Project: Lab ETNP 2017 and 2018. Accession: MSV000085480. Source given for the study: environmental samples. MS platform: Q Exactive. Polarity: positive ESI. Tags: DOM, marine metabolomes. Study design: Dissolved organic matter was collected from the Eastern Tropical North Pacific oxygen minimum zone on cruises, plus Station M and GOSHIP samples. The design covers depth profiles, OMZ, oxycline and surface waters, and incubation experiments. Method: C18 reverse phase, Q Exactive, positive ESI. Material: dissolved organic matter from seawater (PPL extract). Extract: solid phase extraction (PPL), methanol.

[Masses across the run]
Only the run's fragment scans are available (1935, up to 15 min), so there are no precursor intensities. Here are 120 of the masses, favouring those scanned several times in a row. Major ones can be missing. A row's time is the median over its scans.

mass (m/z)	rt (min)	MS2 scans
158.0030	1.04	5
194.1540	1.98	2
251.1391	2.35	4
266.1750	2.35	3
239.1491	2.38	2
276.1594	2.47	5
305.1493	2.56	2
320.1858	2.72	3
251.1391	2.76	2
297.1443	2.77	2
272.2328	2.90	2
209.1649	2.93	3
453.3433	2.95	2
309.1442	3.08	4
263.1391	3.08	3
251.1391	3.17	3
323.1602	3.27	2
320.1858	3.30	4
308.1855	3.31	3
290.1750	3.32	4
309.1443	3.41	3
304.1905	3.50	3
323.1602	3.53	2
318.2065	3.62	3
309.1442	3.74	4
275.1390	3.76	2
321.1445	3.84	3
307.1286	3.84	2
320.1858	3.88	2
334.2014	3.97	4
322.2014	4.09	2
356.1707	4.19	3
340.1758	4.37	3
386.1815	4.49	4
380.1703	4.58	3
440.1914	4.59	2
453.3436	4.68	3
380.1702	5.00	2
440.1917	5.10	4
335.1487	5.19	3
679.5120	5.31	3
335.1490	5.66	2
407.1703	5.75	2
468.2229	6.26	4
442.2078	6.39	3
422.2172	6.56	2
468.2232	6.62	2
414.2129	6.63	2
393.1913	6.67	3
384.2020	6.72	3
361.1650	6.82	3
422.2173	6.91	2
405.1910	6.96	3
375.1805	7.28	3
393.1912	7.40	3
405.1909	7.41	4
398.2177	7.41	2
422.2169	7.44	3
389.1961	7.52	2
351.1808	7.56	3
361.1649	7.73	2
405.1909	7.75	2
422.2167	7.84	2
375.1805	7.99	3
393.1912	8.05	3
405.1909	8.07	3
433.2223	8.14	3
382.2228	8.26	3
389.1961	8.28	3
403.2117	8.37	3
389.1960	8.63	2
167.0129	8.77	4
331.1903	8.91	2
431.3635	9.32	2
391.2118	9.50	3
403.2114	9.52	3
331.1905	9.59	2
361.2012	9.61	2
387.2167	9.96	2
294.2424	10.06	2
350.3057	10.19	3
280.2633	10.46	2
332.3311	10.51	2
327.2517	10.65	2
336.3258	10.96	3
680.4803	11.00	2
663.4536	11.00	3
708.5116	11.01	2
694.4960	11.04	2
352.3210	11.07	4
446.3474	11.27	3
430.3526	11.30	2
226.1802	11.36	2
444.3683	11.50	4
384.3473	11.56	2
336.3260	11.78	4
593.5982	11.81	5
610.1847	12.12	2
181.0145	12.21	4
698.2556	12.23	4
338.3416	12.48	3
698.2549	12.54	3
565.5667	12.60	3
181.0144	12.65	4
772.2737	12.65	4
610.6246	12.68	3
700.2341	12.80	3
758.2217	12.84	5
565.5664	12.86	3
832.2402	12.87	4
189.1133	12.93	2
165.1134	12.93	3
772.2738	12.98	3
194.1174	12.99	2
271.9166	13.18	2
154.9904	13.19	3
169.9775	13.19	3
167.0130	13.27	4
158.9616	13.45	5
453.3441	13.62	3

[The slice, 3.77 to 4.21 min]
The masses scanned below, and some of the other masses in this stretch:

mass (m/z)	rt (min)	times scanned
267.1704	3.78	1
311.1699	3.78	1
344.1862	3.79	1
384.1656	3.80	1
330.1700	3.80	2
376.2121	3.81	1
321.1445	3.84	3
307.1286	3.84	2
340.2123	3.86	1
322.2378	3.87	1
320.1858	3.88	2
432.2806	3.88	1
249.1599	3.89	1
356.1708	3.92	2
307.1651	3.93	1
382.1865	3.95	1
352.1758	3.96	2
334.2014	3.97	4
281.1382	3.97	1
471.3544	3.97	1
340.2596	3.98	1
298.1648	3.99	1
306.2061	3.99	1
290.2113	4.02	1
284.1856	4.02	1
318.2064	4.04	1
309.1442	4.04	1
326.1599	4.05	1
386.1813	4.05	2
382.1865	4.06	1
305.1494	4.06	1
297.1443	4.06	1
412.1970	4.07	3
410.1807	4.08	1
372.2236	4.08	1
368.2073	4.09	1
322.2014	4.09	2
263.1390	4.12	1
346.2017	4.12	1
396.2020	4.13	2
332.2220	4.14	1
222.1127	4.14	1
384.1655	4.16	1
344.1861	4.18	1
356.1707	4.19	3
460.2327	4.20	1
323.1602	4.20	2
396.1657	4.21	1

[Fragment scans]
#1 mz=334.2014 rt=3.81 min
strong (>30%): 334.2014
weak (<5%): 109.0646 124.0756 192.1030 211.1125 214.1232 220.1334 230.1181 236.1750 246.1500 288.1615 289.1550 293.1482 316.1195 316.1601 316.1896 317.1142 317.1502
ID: Ion formula probably C19H28NO4+.

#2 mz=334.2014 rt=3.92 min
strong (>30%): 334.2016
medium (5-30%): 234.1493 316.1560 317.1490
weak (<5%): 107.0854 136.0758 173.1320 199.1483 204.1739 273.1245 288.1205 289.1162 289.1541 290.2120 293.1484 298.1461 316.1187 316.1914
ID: Ion C19H28NO4+, likely [M+H]+ of C19H27NO4; structure open.

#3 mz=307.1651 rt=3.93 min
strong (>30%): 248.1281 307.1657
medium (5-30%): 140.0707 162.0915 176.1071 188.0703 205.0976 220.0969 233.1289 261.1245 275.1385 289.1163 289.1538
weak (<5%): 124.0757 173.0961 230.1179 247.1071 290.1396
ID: The ion is C16H23N2O4+. Estimated probability 0.99.
Peaks: 307.1657: precursor; 290.1396: C16H20NO4+; 289.1538: C16H21N2O3+; 275.1385: C15H19N2O3+; 261.1245: C14H17N2O3+; 248.1281: C14H18NO3+; 233.1289: C13H17N2O2+; 220.0969: C12H14NO3+; 205.0976: C11H13N2O2+; 188.0703: C11H10NO2+; 176.1071: C11H14NO+; 162.0915: C10H12NO+; 140.0707: C7H10NO2+; 124.0757: C7H10NO+

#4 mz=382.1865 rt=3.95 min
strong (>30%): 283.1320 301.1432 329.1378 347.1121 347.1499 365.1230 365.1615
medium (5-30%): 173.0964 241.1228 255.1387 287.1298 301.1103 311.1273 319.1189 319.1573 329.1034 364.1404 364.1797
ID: Ion C19H28NO7+, likely [M+NH4]+ of C19H24O7; structure open. Estimated probability 0.94.
Peaks: 347.1499: C19H23O6+; 329.1378: C19H21O5+; 319.1189: C17H19O6+; 311.1273: C19H19O4+; 301.1432: C18H21O4+; 283.1320: C18H19O3+; 255.1387: C17H19O2+; 241.1228: C16H17O2+; 173.0964: C12H13O+

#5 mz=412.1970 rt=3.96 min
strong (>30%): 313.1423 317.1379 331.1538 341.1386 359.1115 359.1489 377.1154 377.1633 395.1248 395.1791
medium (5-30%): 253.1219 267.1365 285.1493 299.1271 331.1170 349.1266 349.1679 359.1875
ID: Ion C20H30NO8+, likely [M+NH4]+ of C20H26O8; structure open.

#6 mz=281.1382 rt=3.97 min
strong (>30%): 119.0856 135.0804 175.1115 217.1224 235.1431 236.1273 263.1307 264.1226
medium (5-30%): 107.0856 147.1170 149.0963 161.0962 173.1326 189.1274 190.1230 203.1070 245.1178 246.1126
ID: Losses from the precursor: CH2O2 + H2O to 217.1224, C5H8O4 to 149.0963, C6H10O4 to 135.0804, C6H10O5 to 119.0856. Fragments with one fitting formula: 173.1326 C13H17+, 149.0963 C10H13O+, 147.1170 C11H15+, 135.0804 C9H11O+, 119.0856 C9H11+, 107.0856 C8H11+. No formula scored well. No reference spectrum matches.

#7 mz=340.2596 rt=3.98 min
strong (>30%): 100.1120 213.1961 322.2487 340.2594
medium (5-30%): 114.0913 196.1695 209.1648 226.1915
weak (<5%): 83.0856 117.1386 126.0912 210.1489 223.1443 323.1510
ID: Ion C18H34N3O3+, likely [M+H]+ of C18H33N3O3; structure open. Estimated probability 0.92. Class: Lactams.
Peaks: 340.2594: precursor; 322.2487: C18H32N3O2+; 226.1915: C12H24N3O+; 223.1443: C12H19N2O2+; 213.1961: C12H25N2O+; 210.1489: C12H20NO2+; 209.1648: C12H21N2O+; 196.1695: C12H22NO+; 114.0913: C6H12NO+; 100.1120: C6H14N+
Candidates for C18H33N3O3 [M+H]+, with the chance of each: O=C1CCCCCNC(=O)CCCCC(=O)NCCCCCCN1 (in silico) (0.17); O=C1CCCCCNC(=O)CCCCCNC(=O)CCCCCN1 (0.12); none of these (0.71)

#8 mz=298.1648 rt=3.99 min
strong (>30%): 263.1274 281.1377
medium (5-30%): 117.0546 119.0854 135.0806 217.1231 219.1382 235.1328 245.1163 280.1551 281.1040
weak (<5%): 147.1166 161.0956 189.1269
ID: The ion is C15H24NO5+. Estimated probability 1.00.
Peaks: 281.1377: C15H21O5+; 280.1551: C15H22NO4+; 263.1274: C15H19O4+; 245.1163: C15H17O3+; 235.1328: C14H19O3+; 219.1382: C14H19O2+; 217.1231: C14H17O2+; 189.1269: C13H17O+; 147.1166: C11H15+; 135.0806: C9H11O+; 119.0854: C9H11+; 117.0546: C5H9O3+

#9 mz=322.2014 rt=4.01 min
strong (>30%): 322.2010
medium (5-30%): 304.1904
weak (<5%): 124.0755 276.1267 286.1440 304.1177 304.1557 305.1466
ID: Ion formula probably C18H28NO4+.

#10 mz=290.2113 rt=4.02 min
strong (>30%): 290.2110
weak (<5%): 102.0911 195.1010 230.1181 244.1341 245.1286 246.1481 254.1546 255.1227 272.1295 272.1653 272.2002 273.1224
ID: Ion formula probably C18H28NO2+.

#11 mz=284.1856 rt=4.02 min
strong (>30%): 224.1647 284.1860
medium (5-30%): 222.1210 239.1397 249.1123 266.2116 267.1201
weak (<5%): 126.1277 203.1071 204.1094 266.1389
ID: Ion formula probably C15H26NO4+. Estimated probability 0.83.
Peaks: 284.1860: precursor; 224.1647: C13H22NO2+

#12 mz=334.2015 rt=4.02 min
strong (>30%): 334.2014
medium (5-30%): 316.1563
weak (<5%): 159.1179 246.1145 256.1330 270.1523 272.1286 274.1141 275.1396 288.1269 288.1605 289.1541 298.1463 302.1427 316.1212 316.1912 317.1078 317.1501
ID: Ion formula probably C19H28NO4+.

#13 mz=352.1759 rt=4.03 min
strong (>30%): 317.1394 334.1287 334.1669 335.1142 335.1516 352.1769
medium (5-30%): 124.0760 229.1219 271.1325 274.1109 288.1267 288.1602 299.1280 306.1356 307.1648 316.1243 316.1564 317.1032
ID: The ion is C18H26NO6+. This ion alone may not settle the call.

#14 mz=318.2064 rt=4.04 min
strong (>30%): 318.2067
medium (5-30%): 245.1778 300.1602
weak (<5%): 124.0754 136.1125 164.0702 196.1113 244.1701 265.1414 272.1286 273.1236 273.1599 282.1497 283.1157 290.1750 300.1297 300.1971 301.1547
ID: The ion is C19H28NO3+. Estimated probability 0.92.
Peaks: 318.2067: precursor; 300.1971: C19H26NO2+; 290.1750: C17H24NO3+; 245.1778: C16H23NO+•; 244.1701: C16H22NO+; 164.0702: C9H10NO2+; 136.1125: C9H14N+; 124.0754: C7H10NO+

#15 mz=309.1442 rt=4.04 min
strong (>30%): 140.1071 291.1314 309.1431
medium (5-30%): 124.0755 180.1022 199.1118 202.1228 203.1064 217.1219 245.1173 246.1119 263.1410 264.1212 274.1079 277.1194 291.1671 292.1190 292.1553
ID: Ion formula probably C15H21N2O5+. Estimated probability 0.80.
Peaks: 309.1431: precursor; 292.1190: C15H18NO5+; 277.1194: C14H17N2O4+; 274.1079: C15H16NO4+; 246.1119: C14H16NO3+; 217.1219: C14H17O2+; 203.1064: C13H15O2+; 202.1228: C13H16NO+; 199.1118: C14H15O+; 180.1022: C10H14NO2+; 140.1071: C8H14NO+; 124.0755: C7H10NO+

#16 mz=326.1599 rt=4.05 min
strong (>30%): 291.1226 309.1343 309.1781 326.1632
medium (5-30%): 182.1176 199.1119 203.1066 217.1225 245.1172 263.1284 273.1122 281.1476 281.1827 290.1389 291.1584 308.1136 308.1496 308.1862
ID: The ion is C16H24NO6+. Estimated probability 1.00.
Peaks: 326.1632: precursor; 309.1343: C16H21O6+; 308.1496: C16H22NO5+; 291.1226: C16H19O5+; 290.1389: C16H20NO4+; 273.1122: C16H17O4+; 263.1284: C15H19O4+; 245.1172: C15H17O3+; 217.1225: C14H17O2+; 203.1066: C13H15O2+; 199.1119: C14H15O+; 182.1176: C10H16NO2+

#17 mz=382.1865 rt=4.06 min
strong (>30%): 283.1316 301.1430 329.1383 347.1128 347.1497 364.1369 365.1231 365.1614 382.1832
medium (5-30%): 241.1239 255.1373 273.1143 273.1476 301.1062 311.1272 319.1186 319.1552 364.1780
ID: Losses from the precursor: H2O + NH3 to 347.1497. No formula scored well. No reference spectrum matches.

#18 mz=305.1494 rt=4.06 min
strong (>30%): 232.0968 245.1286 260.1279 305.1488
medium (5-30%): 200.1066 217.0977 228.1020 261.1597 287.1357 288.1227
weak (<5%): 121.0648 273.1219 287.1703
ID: The ion is C16H21N2O4+. Estimated probability 0.97.
Peaks: 305.1488: precursor; 288.1227: C16H18NO4+; 261.1597: C15H21N2O2+; 260.1279: C15H18NO3+; 245.1286: C14H17N2O2+; 232.0968: C13H14NO3+; 228.1020: C14H14NO2+; 217.0977: C12H13N2O2+; 200.1066: C13H14NO+; 121.0648: C8H9O+

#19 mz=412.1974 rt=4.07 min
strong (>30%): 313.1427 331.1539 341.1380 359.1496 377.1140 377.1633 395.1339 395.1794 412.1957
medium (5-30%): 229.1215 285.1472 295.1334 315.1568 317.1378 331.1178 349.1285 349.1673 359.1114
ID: The ion is C20H30NO8+. A better scan would help confirm this.

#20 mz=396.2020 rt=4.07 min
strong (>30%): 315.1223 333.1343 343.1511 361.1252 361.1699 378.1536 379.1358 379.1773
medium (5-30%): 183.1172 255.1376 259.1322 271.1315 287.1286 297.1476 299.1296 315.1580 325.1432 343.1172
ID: Ion formula probably C20H30NO7+. This spectrum alone may not be enough to confirm it.

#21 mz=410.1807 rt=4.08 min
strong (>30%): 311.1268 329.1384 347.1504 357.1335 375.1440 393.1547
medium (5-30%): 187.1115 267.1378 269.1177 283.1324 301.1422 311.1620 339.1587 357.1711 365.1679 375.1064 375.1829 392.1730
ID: Losses from the precursor: NH3 to 393.1547, H2O + NH3 to 375.1440. Candidate ion formulas, none certain: C20H28NO8+ 0.89. Assuming C20H28NO8+: peaks explained: 393.1547 C20H25O8+, 375.1440 C20H23O7+, 357.1335 C20H21O6+, 347.1504 C19H23O6+, 329.1384 C19H21O5+, 311.1268 C19H19O4+, 301.1422 C18H21O4+, 283.1324 C18H19O3+, 269.1177 C17H17O3+, 267.1378 C18H19O2+, 187.1115 C13H15O+. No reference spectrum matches. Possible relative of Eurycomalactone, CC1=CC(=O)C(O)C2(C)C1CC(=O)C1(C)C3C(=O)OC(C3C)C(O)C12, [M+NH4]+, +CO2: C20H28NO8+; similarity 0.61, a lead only.

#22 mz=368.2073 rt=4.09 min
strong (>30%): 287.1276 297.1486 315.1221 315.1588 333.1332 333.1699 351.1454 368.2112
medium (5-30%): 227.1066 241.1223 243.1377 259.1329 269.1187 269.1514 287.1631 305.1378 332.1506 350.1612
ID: Losses from the precursor: H2O + NH3 to 333.1699. No formula scored well. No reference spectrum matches.

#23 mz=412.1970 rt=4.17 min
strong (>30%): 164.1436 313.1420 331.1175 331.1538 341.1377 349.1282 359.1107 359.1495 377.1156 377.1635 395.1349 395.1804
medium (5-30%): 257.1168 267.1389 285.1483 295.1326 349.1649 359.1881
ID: The ion is C20H30NO8+. Estimated probability 1.00.
Peaks: 359.1495: C20H23O6+; 349.1649: C19H25O6+; 349.1282: C18H21O7+; 341.1377: C20H21O5+; 331.1538: C19H23O5+; 331.1175: C18H19O6+; 313.1420: C19H21O4+; 295.1326: C19H19O3+; 285.1483: C18H21O3+; 267.1389: C18H19O2+; 164.1436: C11H18N+

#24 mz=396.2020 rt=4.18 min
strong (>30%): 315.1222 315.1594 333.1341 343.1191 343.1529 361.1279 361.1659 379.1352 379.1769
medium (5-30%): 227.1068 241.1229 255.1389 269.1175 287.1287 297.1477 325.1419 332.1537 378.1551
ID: Ion C20H30NO7+, likely [M+NH4]+ of C20H26O7; structure open. Estimated probability 0.96.
Peaks: 361.1659: C20H25O6+; 343.1529: C20H23O5+; 333.1341: C18H21O6+; 325.1419: C20H21O4+; 315.1594: C19H23O4+; 315.1222: C18H19O5+; 297.1477: C19H21O3+; 287.1287: C17H19O4+; 269.1175: C17H17O3+; 255.1389: C17H19O2+

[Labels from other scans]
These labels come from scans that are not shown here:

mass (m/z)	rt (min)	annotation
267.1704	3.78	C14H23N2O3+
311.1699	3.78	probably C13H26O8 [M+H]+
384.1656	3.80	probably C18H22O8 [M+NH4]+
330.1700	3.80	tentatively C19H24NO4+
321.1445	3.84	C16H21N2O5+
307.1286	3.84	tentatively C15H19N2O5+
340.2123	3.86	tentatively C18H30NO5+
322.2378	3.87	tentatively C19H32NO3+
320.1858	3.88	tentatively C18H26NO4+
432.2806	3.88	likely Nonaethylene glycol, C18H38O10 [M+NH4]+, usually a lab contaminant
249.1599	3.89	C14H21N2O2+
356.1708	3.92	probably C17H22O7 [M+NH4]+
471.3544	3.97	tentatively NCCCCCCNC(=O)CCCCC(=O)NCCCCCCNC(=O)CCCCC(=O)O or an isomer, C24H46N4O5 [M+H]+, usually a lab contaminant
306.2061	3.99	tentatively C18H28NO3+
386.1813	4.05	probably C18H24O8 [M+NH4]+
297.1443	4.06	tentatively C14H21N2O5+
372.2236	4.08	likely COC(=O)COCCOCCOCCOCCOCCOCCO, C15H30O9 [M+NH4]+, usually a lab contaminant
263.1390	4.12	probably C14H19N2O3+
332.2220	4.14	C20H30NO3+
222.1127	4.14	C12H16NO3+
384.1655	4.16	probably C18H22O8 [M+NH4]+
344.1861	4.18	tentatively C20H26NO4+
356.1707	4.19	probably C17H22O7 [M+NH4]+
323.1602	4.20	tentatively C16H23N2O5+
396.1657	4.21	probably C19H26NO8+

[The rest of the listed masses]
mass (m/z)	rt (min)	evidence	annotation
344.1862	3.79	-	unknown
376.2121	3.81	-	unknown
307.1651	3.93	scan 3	C16H23N2O4+
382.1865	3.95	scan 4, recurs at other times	probably C19H24O7 [M+NH4]+ (perhaps background, or a peak's tail)
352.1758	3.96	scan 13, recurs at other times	probably C18H26NO6+ (perhaps background, or a peak's tail)
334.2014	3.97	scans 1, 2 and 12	probably C19H27NO4 [M+H]+
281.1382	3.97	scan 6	unknown
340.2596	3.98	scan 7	probably C18H33N3O3 [M+H]+
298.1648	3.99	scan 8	C15H24NO5+
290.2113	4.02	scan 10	tentatively C18H28NO2+
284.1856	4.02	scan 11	tentatively C15H26NO4+
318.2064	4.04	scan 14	C19H28NO3+
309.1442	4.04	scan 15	tentatively C15H21N2O5+
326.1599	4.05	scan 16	C16H24NO6+
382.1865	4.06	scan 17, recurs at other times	unknown (perhaps background, or a peak's tail)
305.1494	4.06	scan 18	C16H21N2O4+
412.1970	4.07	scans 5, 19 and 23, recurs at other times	probably C20H26O8 [M+NH4]+ (perhaps background, or a peak's tail)
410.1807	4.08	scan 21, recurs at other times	unknown (perhaps background, or a peak's tail)
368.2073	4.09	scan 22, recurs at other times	unknown (perhaps background, or a peak's tail)
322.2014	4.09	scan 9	tentatively C18H28NO4+
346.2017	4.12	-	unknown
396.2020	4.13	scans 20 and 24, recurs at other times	probably C20H26O7 [M+NH4]+ (perhaps background, or a peak's tail)
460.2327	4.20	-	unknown